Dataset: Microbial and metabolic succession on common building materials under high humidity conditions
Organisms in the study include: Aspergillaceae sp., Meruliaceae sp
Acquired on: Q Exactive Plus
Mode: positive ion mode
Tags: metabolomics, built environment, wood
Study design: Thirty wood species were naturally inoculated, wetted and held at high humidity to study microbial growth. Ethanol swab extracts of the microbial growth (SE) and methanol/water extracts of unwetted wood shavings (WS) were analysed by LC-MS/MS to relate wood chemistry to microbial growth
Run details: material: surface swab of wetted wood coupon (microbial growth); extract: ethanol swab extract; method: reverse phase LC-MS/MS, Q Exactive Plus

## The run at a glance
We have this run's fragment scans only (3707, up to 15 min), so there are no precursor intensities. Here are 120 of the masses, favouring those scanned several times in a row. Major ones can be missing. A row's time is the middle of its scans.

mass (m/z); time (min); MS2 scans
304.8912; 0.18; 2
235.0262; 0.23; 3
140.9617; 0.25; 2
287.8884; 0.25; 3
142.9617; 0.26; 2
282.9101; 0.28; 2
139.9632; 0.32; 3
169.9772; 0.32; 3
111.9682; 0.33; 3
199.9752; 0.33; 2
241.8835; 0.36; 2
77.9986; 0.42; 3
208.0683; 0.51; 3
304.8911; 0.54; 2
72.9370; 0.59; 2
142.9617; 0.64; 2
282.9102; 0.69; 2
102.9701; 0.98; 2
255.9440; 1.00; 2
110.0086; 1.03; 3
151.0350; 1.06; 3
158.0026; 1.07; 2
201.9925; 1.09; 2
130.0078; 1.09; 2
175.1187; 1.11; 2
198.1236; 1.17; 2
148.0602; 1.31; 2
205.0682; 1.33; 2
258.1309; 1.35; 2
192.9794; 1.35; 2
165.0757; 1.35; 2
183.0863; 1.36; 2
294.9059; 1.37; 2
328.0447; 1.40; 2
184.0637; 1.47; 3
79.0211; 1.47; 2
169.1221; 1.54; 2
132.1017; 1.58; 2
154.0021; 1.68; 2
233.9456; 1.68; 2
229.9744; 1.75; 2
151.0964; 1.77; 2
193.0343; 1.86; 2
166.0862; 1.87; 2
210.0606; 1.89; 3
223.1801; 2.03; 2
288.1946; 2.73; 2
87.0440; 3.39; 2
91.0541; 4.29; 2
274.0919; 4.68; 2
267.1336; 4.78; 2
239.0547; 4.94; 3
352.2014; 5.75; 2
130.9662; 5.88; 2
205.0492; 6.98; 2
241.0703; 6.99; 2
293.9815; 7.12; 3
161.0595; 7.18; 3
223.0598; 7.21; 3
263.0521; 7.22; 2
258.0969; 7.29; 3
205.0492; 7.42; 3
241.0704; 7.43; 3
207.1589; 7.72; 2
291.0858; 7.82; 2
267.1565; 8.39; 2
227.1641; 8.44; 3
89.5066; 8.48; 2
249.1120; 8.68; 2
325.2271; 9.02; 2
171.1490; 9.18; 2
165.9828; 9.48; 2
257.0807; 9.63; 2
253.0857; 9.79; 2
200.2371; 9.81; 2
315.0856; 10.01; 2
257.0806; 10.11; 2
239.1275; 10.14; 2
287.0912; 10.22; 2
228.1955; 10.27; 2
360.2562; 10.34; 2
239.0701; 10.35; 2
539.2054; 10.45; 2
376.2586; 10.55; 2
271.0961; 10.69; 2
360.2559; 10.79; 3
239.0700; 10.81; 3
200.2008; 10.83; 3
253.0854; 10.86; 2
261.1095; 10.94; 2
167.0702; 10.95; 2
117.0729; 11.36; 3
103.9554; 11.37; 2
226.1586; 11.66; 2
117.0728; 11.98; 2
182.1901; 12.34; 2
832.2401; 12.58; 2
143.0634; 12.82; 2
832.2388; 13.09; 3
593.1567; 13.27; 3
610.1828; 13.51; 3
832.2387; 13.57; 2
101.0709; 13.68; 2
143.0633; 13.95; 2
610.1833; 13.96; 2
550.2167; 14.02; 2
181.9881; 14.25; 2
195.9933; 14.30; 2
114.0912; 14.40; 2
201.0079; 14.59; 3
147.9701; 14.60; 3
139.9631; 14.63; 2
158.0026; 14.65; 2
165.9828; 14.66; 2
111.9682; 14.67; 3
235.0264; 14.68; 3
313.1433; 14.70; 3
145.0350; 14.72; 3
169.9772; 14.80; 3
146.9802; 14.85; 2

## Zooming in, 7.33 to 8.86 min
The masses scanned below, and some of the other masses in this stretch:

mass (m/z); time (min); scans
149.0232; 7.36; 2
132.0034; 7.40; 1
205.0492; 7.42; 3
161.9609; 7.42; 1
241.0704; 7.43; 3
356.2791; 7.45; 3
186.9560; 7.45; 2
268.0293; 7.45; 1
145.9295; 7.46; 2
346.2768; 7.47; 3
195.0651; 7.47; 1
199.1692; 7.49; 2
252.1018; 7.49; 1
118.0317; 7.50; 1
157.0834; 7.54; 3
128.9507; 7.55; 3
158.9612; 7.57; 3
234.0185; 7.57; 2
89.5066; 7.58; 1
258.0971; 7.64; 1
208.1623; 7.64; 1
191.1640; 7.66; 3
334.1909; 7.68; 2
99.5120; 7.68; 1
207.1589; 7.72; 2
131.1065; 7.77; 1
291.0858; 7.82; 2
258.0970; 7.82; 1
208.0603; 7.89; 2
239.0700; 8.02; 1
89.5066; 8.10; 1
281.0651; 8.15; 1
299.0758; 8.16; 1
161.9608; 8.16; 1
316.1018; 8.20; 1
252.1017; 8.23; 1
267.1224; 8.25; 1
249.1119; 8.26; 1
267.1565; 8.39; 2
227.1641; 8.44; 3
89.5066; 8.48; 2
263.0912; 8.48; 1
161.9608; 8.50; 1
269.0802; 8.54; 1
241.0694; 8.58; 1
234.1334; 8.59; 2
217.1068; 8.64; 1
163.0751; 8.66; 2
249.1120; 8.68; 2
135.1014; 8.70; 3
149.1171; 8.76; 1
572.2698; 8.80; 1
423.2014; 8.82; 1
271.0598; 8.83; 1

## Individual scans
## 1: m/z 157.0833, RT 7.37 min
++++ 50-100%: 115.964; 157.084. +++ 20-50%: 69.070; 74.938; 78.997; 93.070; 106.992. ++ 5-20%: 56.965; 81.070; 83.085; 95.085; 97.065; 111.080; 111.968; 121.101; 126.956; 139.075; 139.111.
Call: Best ion formula, uncertain: C6H14NaO3+. This scan alone may not settle the call. Much of the strong signal is not assigned to this ion.

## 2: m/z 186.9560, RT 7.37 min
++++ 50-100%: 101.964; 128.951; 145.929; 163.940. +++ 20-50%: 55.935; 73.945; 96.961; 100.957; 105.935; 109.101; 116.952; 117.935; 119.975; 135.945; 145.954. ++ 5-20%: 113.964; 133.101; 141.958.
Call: Likely inorganic or metal-containing ion.

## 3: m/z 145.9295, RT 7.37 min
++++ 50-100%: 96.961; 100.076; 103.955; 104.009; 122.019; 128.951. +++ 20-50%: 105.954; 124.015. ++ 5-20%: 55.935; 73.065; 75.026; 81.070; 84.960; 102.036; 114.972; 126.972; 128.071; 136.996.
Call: Reads as iron adduct ion (FeC2H2O4+).

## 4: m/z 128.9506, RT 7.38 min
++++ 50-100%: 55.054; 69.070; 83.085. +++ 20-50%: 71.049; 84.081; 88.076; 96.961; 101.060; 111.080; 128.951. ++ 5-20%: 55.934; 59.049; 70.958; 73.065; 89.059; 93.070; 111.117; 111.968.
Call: Unknown.

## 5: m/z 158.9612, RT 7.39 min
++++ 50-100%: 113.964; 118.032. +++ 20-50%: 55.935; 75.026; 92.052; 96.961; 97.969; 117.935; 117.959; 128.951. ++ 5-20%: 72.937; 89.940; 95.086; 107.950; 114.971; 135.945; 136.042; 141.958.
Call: Likely inorganic or metal-containing ion.

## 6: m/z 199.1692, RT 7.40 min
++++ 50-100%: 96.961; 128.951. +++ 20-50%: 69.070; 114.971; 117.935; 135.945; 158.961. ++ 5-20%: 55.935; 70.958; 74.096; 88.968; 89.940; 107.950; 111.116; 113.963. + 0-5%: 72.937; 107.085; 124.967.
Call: Best ion formula, uncertain: C12H23O2+. Much of the strong signal is not assigned to this ion.

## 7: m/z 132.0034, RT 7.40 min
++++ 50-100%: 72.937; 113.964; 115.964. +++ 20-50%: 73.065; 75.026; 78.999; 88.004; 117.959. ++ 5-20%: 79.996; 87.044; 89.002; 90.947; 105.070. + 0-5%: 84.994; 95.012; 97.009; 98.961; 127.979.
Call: No annotation.

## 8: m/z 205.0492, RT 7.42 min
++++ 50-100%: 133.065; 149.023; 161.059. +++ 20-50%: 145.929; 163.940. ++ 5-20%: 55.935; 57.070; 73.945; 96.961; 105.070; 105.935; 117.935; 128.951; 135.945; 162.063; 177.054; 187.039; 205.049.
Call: Best ion formula, uncertain: C11H9O4+.
Assigned peaks: 105.070 C8H9+ (C3O4 lost); 133.065 C9H9O+ (C2O3 lost); 149.023 C8H5O3+ (C3H4O lost); 161.059 C10H9O2+ (CO2 lost); 177.054 C10H9O3+ (CO lost); 187.039 C11H7O3+ (H2O lost); 205.049 precursor

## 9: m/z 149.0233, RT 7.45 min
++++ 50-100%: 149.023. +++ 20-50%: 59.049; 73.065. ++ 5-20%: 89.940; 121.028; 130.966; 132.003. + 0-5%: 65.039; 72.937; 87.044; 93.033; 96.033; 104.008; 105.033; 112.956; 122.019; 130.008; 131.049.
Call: Best ion formula, uncertain: C8H5O3+. Possibly formed in the source.

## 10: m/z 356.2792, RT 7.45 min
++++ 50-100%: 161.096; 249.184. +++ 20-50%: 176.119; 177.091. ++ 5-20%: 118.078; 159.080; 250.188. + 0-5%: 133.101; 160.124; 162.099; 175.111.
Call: [M+NH4]+ of C20H34O4; best candidate, uncertain: 1,4-bis(2-tert-butylperoxypropan-2-yl)benzene, CC(C)(C)OOC(C)(C)c1ccc(C(C)(C)OOC(C)(C)C)cc1.
Assigned peaks: 118.078 C9H10+•; 159.080 C11H11O+; 161.096 C11H13O+; 176.119 C12H16O+•; 177.091 C11H13O2+
Candidates for C20H34O4 [M+NH4]+, with the chance of each: 57% 1,4-bis(2-tert-butylperoxypropan-2-yl)benzene, CC(C)(C)OOC(C)(C)c1ccc(C(C)(C)OOC(C)(C)C)cc1; 43% not listed

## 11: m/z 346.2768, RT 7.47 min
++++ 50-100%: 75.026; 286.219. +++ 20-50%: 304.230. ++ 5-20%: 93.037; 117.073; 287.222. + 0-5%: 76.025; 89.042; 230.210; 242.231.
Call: Neutral losses: C3H6 to 304.230. Candidate ion formulas, none certain: C19H40NO2S+ 0.21.

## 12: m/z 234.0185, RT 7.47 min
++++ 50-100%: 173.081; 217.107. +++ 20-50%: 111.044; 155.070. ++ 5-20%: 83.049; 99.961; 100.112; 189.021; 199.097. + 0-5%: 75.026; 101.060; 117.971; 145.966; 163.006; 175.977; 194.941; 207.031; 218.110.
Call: Small ions: 83.049 C5H7O+.

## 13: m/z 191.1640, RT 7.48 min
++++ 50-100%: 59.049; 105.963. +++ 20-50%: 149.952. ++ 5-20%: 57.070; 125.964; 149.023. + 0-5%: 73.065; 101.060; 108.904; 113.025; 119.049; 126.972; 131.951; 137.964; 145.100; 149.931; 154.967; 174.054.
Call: Ion C10H23O3+, likely [M+H]+ of C10H22O3; structure open. Class: Organooxygen compounds.
Assigned peaks: 57.070 C4H9+ (C6H14O3 lost); 59.049 C3H7O+ (C7H16O2 lost); 73.065 C4H9O+ (C6H14O2 lost); 101.060 C5H9O2+
Candidates for C10H22O3 [M+H]+, with the chance of each: 18% 1-(1-butoxypropan-2-yloxy)propan-2-ol, CCCCOCC(C)OCC(C)O; 5% 2-(2-butoxypropoxy)propan-1-ol, CCCCOC(C)COC(C)CO; 77% not listed

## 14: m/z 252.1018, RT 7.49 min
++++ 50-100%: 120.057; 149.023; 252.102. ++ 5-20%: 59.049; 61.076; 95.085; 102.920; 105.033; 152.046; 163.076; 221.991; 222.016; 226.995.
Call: Small ions: 95.085 C7H11+, 61.076 C2H9N2+, 59.049 C3H7O+.

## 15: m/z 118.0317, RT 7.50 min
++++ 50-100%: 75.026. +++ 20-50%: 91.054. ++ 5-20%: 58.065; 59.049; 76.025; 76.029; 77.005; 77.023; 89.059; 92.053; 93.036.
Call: Reads as aluminium adduct ion (AlC2H7N2O2+).

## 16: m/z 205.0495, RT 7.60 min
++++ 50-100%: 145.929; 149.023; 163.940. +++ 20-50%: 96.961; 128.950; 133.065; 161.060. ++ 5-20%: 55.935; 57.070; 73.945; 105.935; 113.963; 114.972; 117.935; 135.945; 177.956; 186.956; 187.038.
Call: Best ion formula, uncertain: C11H9O4+. Much of the strong signal is not assigned to this ion.

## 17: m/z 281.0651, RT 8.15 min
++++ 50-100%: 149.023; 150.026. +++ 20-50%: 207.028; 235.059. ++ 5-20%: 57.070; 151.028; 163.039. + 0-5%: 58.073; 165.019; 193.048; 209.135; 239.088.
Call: Best ion formula, uncertain: C13H13O7+.
Assigned peaks: 149.023 C8H5O3+ (C5H8O4 lost); 163.039 C9H7O3+ (C4H6O4 lost); 207.028 C10H7O5+ (C3H6O2 lost); 235.059 C12H11O5+ (CH2O2 lost)

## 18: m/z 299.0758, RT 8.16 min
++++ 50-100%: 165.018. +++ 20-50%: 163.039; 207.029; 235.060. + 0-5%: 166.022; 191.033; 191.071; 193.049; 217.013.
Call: Best ion formula, uncertain: C13H15O8+.
Assigned peaks: 163.039 C9H7O3+ (C4H8O5 lost); 165.018 C8H5O4+ (C5H10O4 lost); 207.029 C10H7O5+ (C3H8O3 lost); 235.060 C12H11O5+ (CH2O2 + H2O lost)

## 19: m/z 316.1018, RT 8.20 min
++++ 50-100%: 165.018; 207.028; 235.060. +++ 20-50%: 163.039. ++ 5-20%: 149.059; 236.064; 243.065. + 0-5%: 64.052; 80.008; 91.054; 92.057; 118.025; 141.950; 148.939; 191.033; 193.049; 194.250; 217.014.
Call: Candidate ion formulas, none certain: C13H18NO8+ 0.74. Assuming C13H18NO8+: peaks explained: 235.060 C12H11O5+, 207.028 C10H7O5+, 165.018 C8H5O4+, 163.039 C9H7O3+, 149.059 C9H9O2+, 91.054 C7H7+.

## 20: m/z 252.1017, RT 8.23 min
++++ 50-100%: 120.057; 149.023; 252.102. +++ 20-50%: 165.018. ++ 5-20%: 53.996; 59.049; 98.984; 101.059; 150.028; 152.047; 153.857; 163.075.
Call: Best ion formula, uncertain: C16H14NO2+. This spectrum alone may not be enough to confirm it.
Assigned peaks: 59.049 C3H7O+ (C13H7NO lost); 120.057 C8H8O+•; 163.075 C10H11O2+ (C6H3N lost); 252.102 precursor

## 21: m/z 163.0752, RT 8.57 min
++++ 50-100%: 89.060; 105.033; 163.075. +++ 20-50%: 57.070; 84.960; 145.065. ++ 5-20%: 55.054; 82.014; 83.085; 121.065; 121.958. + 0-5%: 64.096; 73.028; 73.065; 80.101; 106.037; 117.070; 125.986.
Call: The ion is C10H11O2+.
Assigned peaks: 55.054 C4H7+ (C6H4O2 lost); 105.033 C7H5O+ (C3H6O lost); 117.070 C9H9+ (CH2O2 lost); 121.065 C8H9O+ (C2H2O lost); 145.065 C10H9O+ (H2O lost); 163.075 precursor

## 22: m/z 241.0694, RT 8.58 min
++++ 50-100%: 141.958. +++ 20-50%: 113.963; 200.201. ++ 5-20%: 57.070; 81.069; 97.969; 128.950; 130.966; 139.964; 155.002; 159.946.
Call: Small ions: 81.069 C6H9+, 57.070 C4H9+.

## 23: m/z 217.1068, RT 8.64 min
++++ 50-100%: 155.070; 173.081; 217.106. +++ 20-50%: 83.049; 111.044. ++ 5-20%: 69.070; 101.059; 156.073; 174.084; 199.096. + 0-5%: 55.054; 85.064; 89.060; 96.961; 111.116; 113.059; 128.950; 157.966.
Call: The ion is C10H17O5+.
Assigned peaks: 69.070 C5H9+ (C5H8O5 lost); 83.049 C5H7O+ (C5H10O4 lost); 101.059 C5H9O2+ (C5H8O3 lost); 111.044 C6H7O2+ (C4H10O3 lost); 155.070 C8H11O3+ (C2H6O2 lost); 173.081 C8H13O4+ (C2H4O lost); 199.096 C10H15O4+ (H2O lost); 217.106 precursor

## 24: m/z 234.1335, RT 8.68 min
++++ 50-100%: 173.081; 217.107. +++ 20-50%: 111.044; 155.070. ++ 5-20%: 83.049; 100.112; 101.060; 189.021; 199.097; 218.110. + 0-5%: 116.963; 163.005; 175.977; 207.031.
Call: The ion is C10H20NO5+.
Assigned peaks: 83.049 C5H7O+ (C5H13NO4 lost); 101.060 C5H9O2+ (C5H11NO3 lost); 111.044 C6H7O2+; 155.070 C8H11O3+; 173.081 C8H13O4+ (C2H7NO lost); 199.097 C10H15O4+ (H2O + NH3 lost); 217.107 C10H17O5+ (NH3 lost)

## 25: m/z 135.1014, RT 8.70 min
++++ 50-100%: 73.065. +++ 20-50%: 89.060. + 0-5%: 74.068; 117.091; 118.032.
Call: The ion is C6H15O3+. Class: Organooxygen compounds.
Assigned peaks: 73.065 C4H9O+ (C2H6O2 lost); 89.060 C4H9O2+ (C2H6O lost)

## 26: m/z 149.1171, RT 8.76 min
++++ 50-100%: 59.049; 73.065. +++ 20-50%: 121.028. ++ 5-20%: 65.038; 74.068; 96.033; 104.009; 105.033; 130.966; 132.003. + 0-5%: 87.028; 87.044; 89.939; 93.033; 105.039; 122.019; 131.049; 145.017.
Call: Ion C7H17O3+, likely [M+H]+ of C7H16O3; structure open. Class: Organooxygen compounds.
Assigned peaks: 59.049 C3H7O+ (C4H10O2 lost); 65.038 C5H5+; 73.065 C4H9O+ (C3H8O2 lost); 87.044 C4H7O2+
Candidates for C7H16O3 [M+H]+, with the chance of each: 8% 1-(1-methoxypropan-2-yloxy)propan-2-ol, COCC(C)OCC(C)O; 3% 2-(2-methoxypropoxy)propan-1-ol, COC(C)COC(C)CO; 3% 1-(2-methoxypropoxy)propan-2-ol, COC(C)COCC(C)O; 86% not listed

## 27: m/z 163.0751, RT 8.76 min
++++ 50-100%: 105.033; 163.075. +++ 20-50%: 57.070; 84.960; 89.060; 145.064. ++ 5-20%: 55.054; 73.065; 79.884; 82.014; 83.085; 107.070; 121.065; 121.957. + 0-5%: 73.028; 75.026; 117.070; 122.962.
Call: The ion is C10H11O2+.
Assigned peaks: 55.054 C4H7+ (C6H4O2 lost); 73.028 C3H5O2+ (C7H6 lost); 105.033 C7H5O+ (C3H6O lost); 117.070 C9H9+ (CH2O2 lost); 121.065 C8H9O+ (C2H2O lost); 145.064 C10H9O+ (H2O lost); 163.075 precursor

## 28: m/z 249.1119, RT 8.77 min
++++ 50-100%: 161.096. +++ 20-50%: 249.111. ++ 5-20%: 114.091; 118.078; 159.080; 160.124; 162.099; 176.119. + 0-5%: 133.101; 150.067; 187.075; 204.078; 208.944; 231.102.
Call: The ion is C14H17O4+.
Assigned peaks: 118.078 C9H10+•; 133.101 C10H13+ (C4H4O4 lost); 159.080 C11H11O+ (C3H6O3 lost); 161.096 C11H13O+ (C3H4O3 lost); 187.075 C12H11O2+ (C2H6O2 lost); 231.102 C14H15O3+ (H2O lost); 249.111 precursor

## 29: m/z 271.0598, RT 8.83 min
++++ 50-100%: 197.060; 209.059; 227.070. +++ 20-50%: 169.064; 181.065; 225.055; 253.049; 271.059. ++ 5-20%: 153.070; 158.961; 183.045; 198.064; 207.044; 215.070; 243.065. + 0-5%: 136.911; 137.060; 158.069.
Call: The ion is C15H11O5+. Class: Anthracenes.
Assigned peaks: 153.070 C12H9+ (C3H2O5 lost); 169.064 C12H9O+ (C3H2O4 lost); 181.065 C13H9O+ (C2H2O4 lost); 197.060 C13H9O2+ (C2H2O3 lost); 209.059 C14H9O2+ (CH2O3 lost); 215.070 C13H11O3+ (C2O2 lost); 225.055 C14H9O3+ (CH2O2 lost); 227.070 C14H11O3+ (CO2 lost); 243.065 C14H11O4+ (CO lost); 253.049 C15H9O4+ (H2O lost); 271.059 precursor

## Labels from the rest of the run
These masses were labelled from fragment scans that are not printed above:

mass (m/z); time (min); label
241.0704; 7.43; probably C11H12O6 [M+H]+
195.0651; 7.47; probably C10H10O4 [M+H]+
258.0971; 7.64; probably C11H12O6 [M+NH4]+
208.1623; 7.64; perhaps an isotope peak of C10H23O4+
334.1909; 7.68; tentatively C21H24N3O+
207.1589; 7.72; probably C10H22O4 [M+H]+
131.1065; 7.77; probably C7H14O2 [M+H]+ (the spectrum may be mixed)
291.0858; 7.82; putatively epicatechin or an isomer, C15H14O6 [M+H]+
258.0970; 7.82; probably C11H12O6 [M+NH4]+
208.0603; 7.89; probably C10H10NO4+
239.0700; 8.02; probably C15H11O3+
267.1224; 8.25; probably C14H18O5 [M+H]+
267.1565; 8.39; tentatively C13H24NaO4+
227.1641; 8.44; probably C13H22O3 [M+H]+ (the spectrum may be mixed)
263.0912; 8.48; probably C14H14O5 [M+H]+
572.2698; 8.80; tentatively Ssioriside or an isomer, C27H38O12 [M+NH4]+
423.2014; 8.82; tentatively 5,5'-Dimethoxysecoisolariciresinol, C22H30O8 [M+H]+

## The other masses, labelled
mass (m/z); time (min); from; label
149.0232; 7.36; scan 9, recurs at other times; tentatively C8H5O3+ (perhaps background, or a peak's tail)
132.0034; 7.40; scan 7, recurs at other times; no label (perhaps background, or a peak's tail)
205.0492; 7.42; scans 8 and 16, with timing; probably [M+H-2H2O]+ of the molecule that gives 241.0704 (C11H12O6)
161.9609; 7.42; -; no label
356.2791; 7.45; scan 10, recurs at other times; tentatively 1,4-bis(2-tert-butylperoxypropan-2-yl)benzene, C20H34O4 [M+NH4]+, usually a lab contaminant (perhaps background, or a peak's tail)
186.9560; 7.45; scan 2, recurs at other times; probably an inorganic or metal-containing ion (perhaps background, or a peak's tail)
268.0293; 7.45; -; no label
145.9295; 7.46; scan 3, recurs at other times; probably an iron adduct ion (perhaps background, or a peak's tail)
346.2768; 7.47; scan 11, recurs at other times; no label (perhaps background, or a peak's tail)
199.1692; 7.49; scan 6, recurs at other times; tentatively C12H23O2+ (the spectrum may be mixed) (perhaps background, or a peak's tail)
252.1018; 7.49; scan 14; no label
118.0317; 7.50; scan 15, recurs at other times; probably an aluminium adduct ion (perhaps background, or a peak's tail)
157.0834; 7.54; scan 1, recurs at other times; tentatively C6H14NaO3+ (the spectrum may be mixed) (perhaps background, or a peak's tail)
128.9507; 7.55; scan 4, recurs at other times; no label (perhaps background, or a peak's tail)
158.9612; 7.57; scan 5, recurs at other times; probably an inorganic or metal-containing ion (perhaps background, or a peak's tail)
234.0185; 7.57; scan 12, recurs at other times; no label (perhaps background, or a peak's tail)
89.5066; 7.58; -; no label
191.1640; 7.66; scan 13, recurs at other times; probably C10H22O3 [M+H]+ (perhaps background, or a peak's tail)
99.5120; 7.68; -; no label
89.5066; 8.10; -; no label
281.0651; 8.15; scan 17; tentatively C13H13O7+
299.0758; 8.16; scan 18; tentatively C13H15O8+
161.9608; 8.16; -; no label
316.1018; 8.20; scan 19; no label
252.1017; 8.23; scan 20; tentatively C16H14NO2+
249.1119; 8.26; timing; probably [M+H-H2O]+ of the molecule that gives 267.1224 (C14H18O5)
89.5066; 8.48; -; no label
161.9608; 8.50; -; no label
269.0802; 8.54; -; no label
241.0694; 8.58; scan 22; no label
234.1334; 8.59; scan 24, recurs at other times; C10H20NO5+ (perhaps background, or a peak's tail)
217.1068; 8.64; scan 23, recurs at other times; C10H17O5+ (perhaps background, or a peak's tail)
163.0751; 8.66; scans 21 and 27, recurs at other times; C10H11O2+ (perhaps background, or a peak's tail)
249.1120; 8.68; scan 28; C14H17O4+
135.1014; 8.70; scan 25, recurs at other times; C6H15O3+ (perhaps background, or a peak's tail)
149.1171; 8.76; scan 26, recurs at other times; probably C7H16O3 [M+H]+ (perhaps background, or a peak's tail)
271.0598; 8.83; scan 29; C15H11O5+

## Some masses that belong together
- At 7.43 min, 2 masses probably come from one molecule, C11H12O6: 241.0704 [M+H]+ and 205.0492 [M+H-2H2O]+.
- At 8.25 min, 2 masses probably come from one molecule, C14H18O5: 267.1224 [M+H]+ and 249.1119 [M+H-H2O]+.